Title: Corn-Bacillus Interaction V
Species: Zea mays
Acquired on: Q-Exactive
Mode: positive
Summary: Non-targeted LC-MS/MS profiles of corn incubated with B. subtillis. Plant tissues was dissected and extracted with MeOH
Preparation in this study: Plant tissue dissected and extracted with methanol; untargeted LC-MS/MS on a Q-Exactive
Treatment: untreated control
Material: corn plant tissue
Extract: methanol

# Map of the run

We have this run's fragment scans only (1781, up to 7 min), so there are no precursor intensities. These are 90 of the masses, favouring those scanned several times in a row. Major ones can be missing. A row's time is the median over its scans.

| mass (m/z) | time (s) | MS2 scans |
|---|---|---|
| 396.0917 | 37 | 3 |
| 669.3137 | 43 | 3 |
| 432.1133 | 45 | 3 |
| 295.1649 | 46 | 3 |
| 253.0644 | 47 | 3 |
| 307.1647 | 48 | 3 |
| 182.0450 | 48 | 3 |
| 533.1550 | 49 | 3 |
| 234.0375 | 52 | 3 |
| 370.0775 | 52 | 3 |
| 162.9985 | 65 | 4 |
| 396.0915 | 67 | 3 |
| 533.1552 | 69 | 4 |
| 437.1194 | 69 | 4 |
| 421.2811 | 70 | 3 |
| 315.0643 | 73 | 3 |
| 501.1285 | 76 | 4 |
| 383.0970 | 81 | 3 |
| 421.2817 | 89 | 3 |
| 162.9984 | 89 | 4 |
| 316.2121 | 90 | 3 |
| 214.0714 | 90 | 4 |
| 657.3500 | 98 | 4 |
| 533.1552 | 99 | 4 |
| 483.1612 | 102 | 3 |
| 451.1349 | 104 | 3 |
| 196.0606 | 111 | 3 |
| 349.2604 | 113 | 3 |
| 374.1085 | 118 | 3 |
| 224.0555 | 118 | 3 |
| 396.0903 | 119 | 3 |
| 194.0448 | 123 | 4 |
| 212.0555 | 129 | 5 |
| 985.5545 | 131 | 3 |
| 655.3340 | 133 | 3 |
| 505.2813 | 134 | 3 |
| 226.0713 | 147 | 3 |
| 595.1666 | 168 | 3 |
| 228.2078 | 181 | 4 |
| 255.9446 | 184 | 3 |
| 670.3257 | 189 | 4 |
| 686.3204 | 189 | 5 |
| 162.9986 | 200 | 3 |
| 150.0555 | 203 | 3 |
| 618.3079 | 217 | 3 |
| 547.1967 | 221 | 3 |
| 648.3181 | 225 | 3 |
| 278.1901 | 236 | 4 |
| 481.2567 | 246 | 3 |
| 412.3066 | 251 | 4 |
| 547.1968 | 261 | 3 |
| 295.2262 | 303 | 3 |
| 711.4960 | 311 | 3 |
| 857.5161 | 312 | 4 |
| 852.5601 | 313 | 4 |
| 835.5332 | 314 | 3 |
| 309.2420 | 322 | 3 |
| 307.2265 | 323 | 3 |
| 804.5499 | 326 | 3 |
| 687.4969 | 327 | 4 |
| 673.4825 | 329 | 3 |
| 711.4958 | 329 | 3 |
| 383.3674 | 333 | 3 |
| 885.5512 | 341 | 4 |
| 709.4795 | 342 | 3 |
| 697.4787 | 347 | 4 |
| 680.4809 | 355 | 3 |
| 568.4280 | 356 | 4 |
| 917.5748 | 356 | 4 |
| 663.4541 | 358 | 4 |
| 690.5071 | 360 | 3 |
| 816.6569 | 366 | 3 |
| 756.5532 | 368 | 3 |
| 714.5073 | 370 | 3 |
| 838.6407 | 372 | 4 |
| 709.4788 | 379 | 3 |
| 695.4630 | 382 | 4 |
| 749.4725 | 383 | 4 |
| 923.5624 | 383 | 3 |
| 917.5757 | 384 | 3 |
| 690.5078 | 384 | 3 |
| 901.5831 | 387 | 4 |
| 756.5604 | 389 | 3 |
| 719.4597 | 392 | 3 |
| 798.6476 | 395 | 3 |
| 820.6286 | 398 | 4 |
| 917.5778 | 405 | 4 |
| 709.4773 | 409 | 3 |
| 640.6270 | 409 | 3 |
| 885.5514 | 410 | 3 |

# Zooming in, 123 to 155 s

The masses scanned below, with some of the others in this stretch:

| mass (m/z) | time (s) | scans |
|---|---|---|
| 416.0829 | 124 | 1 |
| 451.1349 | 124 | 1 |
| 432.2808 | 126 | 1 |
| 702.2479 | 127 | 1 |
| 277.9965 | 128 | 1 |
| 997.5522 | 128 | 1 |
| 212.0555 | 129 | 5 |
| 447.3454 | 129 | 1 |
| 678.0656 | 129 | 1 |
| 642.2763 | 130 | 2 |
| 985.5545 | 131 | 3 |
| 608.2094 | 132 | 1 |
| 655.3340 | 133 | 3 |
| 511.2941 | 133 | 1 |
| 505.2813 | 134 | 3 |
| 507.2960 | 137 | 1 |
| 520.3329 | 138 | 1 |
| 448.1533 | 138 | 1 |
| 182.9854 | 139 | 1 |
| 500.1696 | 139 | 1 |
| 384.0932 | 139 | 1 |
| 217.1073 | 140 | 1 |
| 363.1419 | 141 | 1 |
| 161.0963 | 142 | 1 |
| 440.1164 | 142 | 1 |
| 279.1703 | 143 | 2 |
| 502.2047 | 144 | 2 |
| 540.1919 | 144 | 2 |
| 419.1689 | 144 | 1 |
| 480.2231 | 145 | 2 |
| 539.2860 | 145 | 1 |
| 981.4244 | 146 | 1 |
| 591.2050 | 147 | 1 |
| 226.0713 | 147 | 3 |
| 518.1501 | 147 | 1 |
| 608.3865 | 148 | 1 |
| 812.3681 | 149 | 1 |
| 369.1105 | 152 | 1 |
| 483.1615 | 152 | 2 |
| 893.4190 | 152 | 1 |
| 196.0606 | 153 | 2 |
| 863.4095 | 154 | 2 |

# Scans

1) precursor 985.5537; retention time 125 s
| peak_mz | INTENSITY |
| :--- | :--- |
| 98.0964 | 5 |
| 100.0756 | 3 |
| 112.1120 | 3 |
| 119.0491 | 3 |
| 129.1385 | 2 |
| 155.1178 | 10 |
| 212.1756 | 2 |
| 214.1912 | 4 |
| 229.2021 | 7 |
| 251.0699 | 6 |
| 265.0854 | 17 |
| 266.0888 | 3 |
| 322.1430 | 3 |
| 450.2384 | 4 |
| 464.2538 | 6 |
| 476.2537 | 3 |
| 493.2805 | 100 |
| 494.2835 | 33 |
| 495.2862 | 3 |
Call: Ion formula probably C56H73N8O8+.
Assigned peaks:
- 98.0964 C6H12N+
- 155.1178 C8H15N2O+
- 229.2021 C11H25N4O+
- 251.0699 C16H11O3+

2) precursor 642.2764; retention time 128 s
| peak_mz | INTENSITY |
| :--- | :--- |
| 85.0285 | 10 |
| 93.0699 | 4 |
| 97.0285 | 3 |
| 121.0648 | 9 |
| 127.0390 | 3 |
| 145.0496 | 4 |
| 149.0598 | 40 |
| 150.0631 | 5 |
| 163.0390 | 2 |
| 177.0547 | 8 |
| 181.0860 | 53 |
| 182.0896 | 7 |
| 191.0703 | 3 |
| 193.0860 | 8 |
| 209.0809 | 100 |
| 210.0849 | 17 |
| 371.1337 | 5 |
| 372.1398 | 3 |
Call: Likely formula C30H40O14 ([M+NH4]+, ion C30H44NO14+).
Assigned peaks:
- 85.0285 C4H5O2+
- 121.0648 C8H9O+
- 145.0496 C6H9O4+
- 149.0598 C9H9O2+
- 177.0547 C10H9O3+
- 181.0860 C10H13O3+
- 193.0860 C11H13O3+
- 209.0809 C11H13O4+
- 371.1337 C17H23O9+

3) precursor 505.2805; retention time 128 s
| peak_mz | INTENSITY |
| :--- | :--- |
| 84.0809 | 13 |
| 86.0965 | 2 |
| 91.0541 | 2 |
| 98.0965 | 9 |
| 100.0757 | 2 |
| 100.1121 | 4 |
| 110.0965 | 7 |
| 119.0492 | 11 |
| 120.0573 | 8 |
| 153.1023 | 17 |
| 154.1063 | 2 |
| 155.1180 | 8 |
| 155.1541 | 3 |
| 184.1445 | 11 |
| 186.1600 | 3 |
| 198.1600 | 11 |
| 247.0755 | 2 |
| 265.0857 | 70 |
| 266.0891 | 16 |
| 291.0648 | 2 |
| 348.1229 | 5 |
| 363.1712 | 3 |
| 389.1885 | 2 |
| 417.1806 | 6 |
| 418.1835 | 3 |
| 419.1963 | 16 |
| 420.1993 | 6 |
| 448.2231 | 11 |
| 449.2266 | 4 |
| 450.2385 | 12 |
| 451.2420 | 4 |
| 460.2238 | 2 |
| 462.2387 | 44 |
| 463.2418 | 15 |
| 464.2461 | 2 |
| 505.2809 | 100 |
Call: Ion formula probably C29H37N4O4+.
Assigned peaks:
- 84.0809 C5H10N+
- 98.0965 C6H12N+
- 100.1121 C6H14N+
- 110.0965 C7H12N+
- 119.0492 C8H7O+
- 120.0573 C8H8O+•
- 153.1023 C8H13N2O+
- 155.1180 C8H15N2O+
- 155.1541 C9H19N2+
- 184.1445 C9H18N3O+
- 186.1600 C9H20N3O+
- 198.1600 C10H20N3O+
- 265.0857 C17H13O3+
- 348.1229 C21H18NO4+ (C8H19N3 lost)
- 363.1712 C22H23N2O3+ (C7H14N2O lost)
- 417.1806 C25H25N2O4+ (C4H12N2 lost)
- 419.1963 C25H27N2O4+ (C4H10N2 lost)
- 448.2231 C26H30N3O4+ (C3H7N lost)
- 450.2385 C26H32N3O4+ (C3H5N lost)
- 462.2387 C27H32N3O4+ (C2H5N lost)
- 505.2809 precursor

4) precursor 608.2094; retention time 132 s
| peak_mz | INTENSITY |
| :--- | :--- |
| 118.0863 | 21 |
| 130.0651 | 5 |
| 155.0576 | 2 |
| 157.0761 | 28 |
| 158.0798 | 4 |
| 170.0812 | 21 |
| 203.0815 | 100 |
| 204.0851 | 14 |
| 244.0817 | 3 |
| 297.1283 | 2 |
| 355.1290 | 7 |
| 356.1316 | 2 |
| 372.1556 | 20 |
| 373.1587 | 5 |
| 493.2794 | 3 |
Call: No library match. No formula scored well. Small ions: 157.0761 C10H9N2+, 118.0863 C5H12NO2+.

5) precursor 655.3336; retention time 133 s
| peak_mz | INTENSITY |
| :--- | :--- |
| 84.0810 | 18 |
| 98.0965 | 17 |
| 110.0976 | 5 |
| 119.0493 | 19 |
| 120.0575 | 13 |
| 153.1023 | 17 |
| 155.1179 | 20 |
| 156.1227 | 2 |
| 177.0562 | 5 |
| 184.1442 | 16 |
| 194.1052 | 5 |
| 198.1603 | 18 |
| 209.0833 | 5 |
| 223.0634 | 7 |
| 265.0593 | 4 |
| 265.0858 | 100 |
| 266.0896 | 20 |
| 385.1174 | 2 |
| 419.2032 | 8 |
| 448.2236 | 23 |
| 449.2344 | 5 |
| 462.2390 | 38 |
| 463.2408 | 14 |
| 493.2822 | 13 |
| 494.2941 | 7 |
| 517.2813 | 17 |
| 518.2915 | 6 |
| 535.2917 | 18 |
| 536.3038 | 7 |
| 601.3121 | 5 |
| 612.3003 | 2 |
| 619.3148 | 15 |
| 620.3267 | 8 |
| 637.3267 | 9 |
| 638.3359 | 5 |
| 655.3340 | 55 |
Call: Ion formula probably C34H47N4O9+.
Assigned peaks:
- 84.0810 C5H10N+
- 98.0965 C6H12N+
- 119.0493 C8H7O+
- 120.0575 C8H8O+•
- 153.1023 C8H13N2O+
- 155.1179 C8H15N2O+
- 184.1442 C9H18N3O+
- 198.1603 C10H20N3O+
- 209.0833 C12H9N4+
- 265.0858 C17H13O3+
- 419.2032 C18H31N2O9+
- 448.2236 C26H30N3O4+
- 449.2344 C28H33O5+
- 462.2390 C27H32N3O4+ (C7H15NO5 lost)
- 493.2822 C28H37N4O4+ (C6H10O5 lost)
- 518.2915 C32H40NO5+ (C2H7N3O4 lost)
- 536.3038 C32H42NO6+ (C2H5N3O3 lost)
- 601.3121 C32H45N2O9+ (C2H2N2 lost)
- 619.3148 C34H43N4O7+ (2 H2O lost)
- 637.3267 C34H45N4O8+ (H2O lost)
- 655.3340 precursor

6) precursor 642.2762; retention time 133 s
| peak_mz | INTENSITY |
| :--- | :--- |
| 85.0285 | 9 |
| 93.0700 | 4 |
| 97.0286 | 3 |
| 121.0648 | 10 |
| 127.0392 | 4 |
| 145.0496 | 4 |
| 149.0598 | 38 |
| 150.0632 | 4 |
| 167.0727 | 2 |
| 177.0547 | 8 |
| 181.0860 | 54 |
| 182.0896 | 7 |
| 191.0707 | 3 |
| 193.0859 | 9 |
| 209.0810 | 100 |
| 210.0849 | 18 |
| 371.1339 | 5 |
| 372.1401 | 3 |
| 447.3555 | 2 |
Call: Likely formula C30H40O14 ([M+NH4]+, ion C30H44NO14+).
Assigned peaks:
- 85.0285 C4H5O2+
- 121.0648 C8H9O+
- 145.0496 C6H9O4+
- 149.0598 C9H9O2+
- 177.0547 C10H9O3+
- 181.0860 C10H13O3+
- 193.0859 C11H13O3+
- 209.0810 C11H13O4+
- 371.1339 C17H23O9+

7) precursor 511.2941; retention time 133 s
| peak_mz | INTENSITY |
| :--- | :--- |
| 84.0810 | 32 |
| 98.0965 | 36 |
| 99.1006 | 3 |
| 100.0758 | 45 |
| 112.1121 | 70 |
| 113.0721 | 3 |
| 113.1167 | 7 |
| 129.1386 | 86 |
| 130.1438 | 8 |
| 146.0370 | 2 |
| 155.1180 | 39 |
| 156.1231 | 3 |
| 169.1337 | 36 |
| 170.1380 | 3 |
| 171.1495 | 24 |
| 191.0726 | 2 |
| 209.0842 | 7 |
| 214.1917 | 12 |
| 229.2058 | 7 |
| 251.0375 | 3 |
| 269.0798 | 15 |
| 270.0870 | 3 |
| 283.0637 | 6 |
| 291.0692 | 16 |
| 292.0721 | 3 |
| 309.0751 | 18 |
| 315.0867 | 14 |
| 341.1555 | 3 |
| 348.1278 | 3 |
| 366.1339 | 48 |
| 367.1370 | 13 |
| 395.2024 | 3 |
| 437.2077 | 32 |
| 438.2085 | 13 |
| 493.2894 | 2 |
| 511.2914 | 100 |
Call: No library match. No formula scored well. Small ions: 129.1386 C7H17N2+, 112.1121 C7H14N+, 98.0965 C6H12N+, 84.0810 C5H10N+. Commonly read as 84.0810 (lysine or pipecolate immonium), though other structures fit.

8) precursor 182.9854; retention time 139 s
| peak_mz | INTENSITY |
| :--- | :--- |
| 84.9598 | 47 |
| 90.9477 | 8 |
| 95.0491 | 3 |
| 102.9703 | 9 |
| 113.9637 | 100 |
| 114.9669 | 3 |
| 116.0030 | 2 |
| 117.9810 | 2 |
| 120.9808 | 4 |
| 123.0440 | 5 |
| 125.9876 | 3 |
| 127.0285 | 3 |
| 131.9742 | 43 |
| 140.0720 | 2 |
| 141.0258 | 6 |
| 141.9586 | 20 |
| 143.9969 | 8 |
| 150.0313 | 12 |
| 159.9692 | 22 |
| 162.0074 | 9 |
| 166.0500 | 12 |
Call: Reads as inorganic or metal-containing ion.

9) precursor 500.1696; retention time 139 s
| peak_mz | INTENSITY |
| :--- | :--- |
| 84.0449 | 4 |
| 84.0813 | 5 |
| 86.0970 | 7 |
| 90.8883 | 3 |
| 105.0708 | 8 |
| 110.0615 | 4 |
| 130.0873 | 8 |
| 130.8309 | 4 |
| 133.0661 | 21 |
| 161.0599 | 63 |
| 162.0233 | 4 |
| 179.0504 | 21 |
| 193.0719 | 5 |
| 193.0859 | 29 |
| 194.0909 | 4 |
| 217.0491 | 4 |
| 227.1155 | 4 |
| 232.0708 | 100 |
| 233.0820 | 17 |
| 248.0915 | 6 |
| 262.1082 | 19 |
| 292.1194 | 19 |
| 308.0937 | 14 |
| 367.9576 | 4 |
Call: Likely formula C21H29N3O9S ([M+H]+, ion C21H30N3O9S+). Likely class: Carboxylic acids and derivatives. This scan alone may not settle the call.
Possible structures for C21H29N3O9S [M+H]+ (probability):
- sinapyl-glutathione, COc1cc(C=CCNC(CCC(=O)NC(CS)C(=O)NCC(=O)O)C(=O)O)cc(OC)c1O 0.10
- S-sinapylglutathione, COc1cc(C=CCSCC(NC(=O)CCC(N)C(=O)O)C(=O)NCC(=O)O)cc(OC)c1O 0.07
- something else 0.83
Assigned peaks:
- 84.0813 C5H10N+
- 86.0970 C5H12N+
- 105.0708 C8H9+
- 161.0599 C10H9O2+
- 179.0504 C8H9N3S+•
- 193.0719 C7H13O6+
- 193.0859 C11H13O3+
- 232.0708 C11H10N3O3+
- 233.0820 C13H13O4+
- 248.0915 C13H14NO4+
- 262.1082 C14H16NO4+
- 292.1194 C15H18NO5+

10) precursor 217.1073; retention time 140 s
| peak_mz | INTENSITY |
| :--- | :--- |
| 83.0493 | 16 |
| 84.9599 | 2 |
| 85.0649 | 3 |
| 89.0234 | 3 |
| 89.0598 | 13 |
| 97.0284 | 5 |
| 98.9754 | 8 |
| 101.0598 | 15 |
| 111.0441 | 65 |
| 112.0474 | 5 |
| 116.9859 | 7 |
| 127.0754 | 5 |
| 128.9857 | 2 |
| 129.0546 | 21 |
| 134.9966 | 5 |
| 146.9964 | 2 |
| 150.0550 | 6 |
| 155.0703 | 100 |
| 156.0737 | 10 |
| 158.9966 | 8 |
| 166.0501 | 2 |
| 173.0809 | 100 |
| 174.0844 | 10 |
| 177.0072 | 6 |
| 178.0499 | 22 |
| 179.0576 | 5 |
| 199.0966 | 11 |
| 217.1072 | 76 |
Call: [M+H]+ of C10H16O5; best candidate, uncertain: Lactone G (AA-DEG), O=C1CCCCC(=O)OCCOCCO1.
Possible structures for C10H16O5 [M+H]+ (probability):
- Lactone G (AA-DEG), O=C1CCCCC(=O)OCCOCCO1 0.61
- something else 0.39
Assigned peaks:
- 83.0493 C5H7O+ (C5H10O4 lost)
- 89.0598 C4H9O2+ (C6H8O3 lost)
- 97.0284 C5H5O2+ (C5H12O3 lost)
- 101.0598 C5H9O2+ (C5H8O3 lost)
- 111.0441 C6H7O2+ (C4H10O3 lost)
- 127.0754 C7H11O2+ (C3H6O3 lost)
- 129.0546 C6H9O3+ (C4H8O2 lost)
- 155.0703 C8H11O3+ (C2H6O2 lost)
- 173.0809 C8H13O4+ (C2H4O lost)
- 199.0966 C10H15O4+ (H2O lost)
- 217.1072 precursor

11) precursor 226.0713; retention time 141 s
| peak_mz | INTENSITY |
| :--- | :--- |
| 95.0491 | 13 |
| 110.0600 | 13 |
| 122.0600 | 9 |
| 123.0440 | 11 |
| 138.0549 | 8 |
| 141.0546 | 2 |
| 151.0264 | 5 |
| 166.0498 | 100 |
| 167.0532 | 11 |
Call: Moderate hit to HDMBOA, COc1ccc2c(c1)OC(O)C(=O)N2OC; C10H11NO5 as [M+H]+. The formula is firmer than the structure. (Benzoxazines).
Assigned peaks:
- 110.0600 C6H8NO+ (C4H4O4 lost)
- 122.0600 C7H8NO+ (C3H4O4 lost)
- 138.0549 C7H8NO2+ (C3H4O3 lost)
- 166.0498 C8H8NO3+ (C2H4O2 lost)

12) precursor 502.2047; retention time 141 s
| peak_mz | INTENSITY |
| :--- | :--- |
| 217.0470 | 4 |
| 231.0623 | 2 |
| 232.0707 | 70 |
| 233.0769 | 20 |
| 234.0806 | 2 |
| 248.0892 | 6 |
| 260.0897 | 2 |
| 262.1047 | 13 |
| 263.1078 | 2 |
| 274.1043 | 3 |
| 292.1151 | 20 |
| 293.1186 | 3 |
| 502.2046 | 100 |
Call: Likely formula C24H33NO9 ([M+Na]+, ion C24H33NNaO9+).
Possible structures for C24H33NO9 [M+Na]+ (probability):
- COc1cc(C(NCCO)C(CO)Oc2c(OC)cc(C=CCO)cc2OC)cc(OC)c1O (in silico) 0.20
- something else 0.80
Assigned peaks:
- 217.0470 C10H10NaO4+
- 232.0707 C11H13NaO4+•
- 248.0892 C11H15NNaO4+
- 262.1047 C12H17NNaO4+
- 274.1043 C13H17NNaO4+
- 292.1151 C13H19NNaO5+
- 502.2046 precursor

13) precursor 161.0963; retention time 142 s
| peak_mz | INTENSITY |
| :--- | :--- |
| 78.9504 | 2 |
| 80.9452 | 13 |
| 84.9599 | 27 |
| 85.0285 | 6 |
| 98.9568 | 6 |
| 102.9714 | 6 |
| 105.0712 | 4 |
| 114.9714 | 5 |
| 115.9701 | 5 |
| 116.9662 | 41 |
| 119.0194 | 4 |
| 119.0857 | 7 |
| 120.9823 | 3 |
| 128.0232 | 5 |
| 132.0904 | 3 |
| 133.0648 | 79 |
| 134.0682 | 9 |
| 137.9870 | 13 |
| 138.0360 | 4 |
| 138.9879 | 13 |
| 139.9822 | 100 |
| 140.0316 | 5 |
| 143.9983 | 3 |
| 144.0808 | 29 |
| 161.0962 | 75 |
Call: Ion formula probably C11H13O+. This scan alone may not settle the call. Some main peaks are unassigned, so the spectrum may be mixed.

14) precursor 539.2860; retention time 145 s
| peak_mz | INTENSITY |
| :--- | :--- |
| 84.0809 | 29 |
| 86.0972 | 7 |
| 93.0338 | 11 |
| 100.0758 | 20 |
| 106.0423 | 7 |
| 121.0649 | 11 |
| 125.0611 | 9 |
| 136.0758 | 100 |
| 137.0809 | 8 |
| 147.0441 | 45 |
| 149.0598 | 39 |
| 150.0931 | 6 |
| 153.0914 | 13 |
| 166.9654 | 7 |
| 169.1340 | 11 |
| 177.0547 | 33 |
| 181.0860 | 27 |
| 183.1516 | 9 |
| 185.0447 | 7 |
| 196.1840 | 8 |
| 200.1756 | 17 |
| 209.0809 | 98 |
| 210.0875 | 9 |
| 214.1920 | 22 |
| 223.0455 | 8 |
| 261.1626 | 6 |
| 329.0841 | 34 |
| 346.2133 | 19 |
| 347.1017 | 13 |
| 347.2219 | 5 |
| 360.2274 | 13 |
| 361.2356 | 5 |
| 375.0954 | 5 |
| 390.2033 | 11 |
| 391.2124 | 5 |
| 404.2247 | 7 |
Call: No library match. No formula scored well. Small ions: 169.1340 C9H17N2O+, 93.0338 C6H5O+, 86.0972 C5H12N+, 84.0809 C5H10N+. Commonly read as 84.0809 (lysine or pipecolate immonium), though other structures fit.

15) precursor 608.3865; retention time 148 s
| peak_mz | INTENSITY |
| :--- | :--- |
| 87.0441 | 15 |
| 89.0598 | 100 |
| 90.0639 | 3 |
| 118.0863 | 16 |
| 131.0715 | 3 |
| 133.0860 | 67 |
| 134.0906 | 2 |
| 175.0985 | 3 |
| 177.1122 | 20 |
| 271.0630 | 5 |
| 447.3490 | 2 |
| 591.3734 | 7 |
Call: Composition C26H58NO14+; not identified further. Likely class: Organooxygen compounds.
Assigned peaks:
- 87.0441 C4H7O2+
- 89.0598 C4H9O2+
- 133.0860 C6H13O3+
- 177.1122 C8H17O4+

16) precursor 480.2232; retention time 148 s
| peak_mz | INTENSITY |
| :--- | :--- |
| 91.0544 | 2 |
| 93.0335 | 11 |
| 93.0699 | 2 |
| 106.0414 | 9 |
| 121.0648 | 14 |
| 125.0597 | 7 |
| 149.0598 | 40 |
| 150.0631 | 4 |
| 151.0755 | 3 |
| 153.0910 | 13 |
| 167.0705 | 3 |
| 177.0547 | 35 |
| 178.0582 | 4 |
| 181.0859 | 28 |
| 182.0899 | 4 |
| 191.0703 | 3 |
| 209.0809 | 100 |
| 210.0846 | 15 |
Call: Elutes with scan 12, and together they fit one molecule, C24H33NO9, as [M+Na]+ there and [M+H]+ here. So this ion is probably C24H34NO9+.
Assigned peaks:
- 93.0335 C6H5O+
- 121.0648 C8H9O+
- 125.0597 C7H9O2+
- 149.0598 C9H9O2+
- 153.0910 C9H13O2+
- 177.0547 C10H9O3+
- 181.0859 C10H13O3+
- 209.0809 C11H13O4+

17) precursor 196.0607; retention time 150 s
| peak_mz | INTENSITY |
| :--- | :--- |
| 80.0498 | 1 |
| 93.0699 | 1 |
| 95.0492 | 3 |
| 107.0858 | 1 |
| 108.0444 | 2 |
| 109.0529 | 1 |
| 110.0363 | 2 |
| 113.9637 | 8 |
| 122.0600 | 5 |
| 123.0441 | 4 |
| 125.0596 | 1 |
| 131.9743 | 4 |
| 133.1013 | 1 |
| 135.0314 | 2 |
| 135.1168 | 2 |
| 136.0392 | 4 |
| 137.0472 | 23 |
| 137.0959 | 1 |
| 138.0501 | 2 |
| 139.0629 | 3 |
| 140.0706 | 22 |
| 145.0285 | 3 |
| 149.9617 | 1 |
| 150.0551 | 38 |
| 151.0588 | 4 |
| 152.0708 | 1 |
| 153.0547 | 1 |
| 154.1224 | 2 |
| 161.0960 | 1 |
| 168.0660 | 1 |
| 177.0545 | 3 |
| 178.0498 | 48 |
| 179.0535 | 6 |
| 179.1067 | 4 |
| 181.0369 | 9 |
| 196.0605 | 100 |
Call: Likely formula C9H9NO4 ([M+H]+, ion C9H10NO4+).
Possible structures for C9H9NO4 [M+H]+ (probability):
- 5,6-dimethoxy-1H-2,1-benzoxazol-3-one, COc1cc2[nH]oc(=O)c2cc1OC 0.08
- 5,6-dimethoxy-3H-1,3-benzoxazol-2-one, COc1cc2[nH]c(=O)oc2cc1OC 0.06
- 2-Hydroxy-6,7-dimethoxybenzoxazole, COc1ccc2[nH]c(=O)oc2c1OC 0.06
- something else 0.80
Assigned peaks:
- 95.0492 C6H7O+ (C3H3NO3 lost)
- 108.0444 C6H6NO+ (C3H4O3 lost)
- 122.0600 C7H8NO+ (C2H2O3 lost)
- 123.0441 C7H7O2+ (C2H3NO2 lost)
- 136.0392 C7H6NO2+ (C2H4O2 lost)
- 137.0472 C7H7NO2+•
- 140.0706 C7H10NO2+ (C2O2 lost)
- 150.0551 C8H8NO2+ (CH2O2 lost)
- 178.0498 C9H8NO3+ (H2O lost)
- 181.0369 C8H7NO4+•
- 196.0605 precursor

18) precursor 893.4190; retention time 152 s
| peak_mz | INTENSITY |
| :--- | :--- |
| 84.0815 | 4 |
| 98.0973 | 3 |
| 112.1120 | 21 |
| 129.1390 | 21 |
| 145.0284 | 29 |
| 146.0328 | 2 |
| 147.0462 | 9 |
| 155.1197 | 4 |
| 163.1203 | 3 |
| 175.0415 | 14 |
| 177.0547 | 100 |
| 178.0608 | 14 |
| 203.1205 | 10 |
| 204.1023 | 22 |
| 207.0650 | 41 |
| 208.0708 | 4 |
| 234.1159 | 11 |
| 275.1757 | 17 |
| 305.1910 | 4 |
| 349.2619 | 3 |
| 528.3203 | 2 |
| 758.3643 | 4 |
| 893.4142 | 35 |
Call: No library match. No formula scored well. Small ions: 129.1390 C7H17N2+, 112.1120 C7H14N+.

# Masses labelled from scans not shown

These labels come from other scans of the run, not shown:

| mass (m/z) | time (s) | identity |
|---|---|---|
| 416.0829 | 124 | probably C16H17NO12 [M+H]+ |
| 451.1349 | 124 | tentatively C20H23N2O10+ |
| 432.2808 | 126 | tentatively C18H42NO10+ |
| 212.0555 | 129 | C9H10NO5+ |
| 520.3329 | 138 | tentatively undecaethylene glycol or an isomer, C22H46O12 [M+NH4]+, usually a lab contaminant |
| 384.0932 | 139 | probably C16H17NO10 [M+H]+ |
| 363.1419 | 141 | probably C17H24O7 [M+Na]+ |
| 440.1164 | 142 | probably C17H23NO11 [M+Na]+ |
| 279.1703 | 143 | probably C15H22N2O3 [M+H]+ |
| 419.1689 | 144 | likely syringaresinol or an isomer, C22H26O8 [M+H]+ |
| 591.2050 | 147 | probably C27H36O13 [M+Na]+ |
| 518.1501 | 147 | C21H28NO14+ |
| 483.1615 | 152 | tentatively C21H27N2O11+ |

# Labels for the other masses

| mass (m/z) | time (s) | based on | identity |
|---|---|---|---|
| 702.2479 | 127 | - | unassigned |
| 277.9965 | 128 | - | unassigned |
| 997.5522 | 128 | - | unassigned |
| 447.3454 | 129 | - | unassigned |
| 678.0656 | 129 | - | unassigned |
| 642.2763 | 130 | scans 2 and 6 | probably C30H40O14 [M+NH4]+ |
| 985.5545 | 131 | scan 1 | tentatively C56H73N8O8+ |
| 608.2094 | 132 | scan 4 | unassigned |
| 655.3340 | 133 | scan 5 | tentatively C34H47N4O9+ |
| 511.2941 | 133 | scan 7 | unassigned |
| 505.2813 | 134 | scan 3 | tentatively C29H37N4O4+ |
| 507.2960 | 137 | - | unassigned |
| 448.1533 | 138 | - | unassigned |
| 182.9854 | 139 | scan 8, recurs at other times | probably an inorganic or metal-containing ion (perhaps background, or a peak's tail) |
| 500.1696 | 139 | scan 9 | probably C21H29N3O9S [M+H]+ |
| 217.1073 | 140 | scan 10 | tentatively Lactone G (AA-DEG), C10H16O5 [M+H]+, usually a lab contaminant |
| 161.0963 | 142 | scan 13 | tentatively C11H13O+ (the spectrum may be mixed) |
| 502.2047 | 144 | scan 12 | probably C24H33NO9 [M+Na]+ |
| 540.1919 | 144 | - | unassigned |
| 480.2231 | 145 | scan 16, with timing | probably [M+H]+ of the molecule that gives 502.2047 (C24H33NO9) |
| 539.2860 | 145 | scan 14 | unassigned |
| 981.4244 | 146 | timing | probably [2M+Na]+ of the molecule that gives 502.2047 (C24H33NO9) |
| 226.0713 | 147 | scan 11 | tentatively HDMBOA or an isomer, C10H11NO5 [M+H]+ |
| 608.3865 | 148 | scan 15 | C26H58NO14+ |
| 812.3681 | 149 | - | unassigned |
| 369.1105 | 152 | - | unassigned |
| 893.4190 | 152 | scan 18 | unassigned |
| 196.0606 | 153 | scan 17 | probably C9H9NO4 [M+H]+ |
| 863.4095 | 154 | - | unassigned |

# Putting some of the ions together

- At 144 s, 3 masses probably come from one molecule, C24H33NO9: 502.2047 [M+Na]+, 480.2231 [M+H]+ and 981.4244 [2M+Na]+.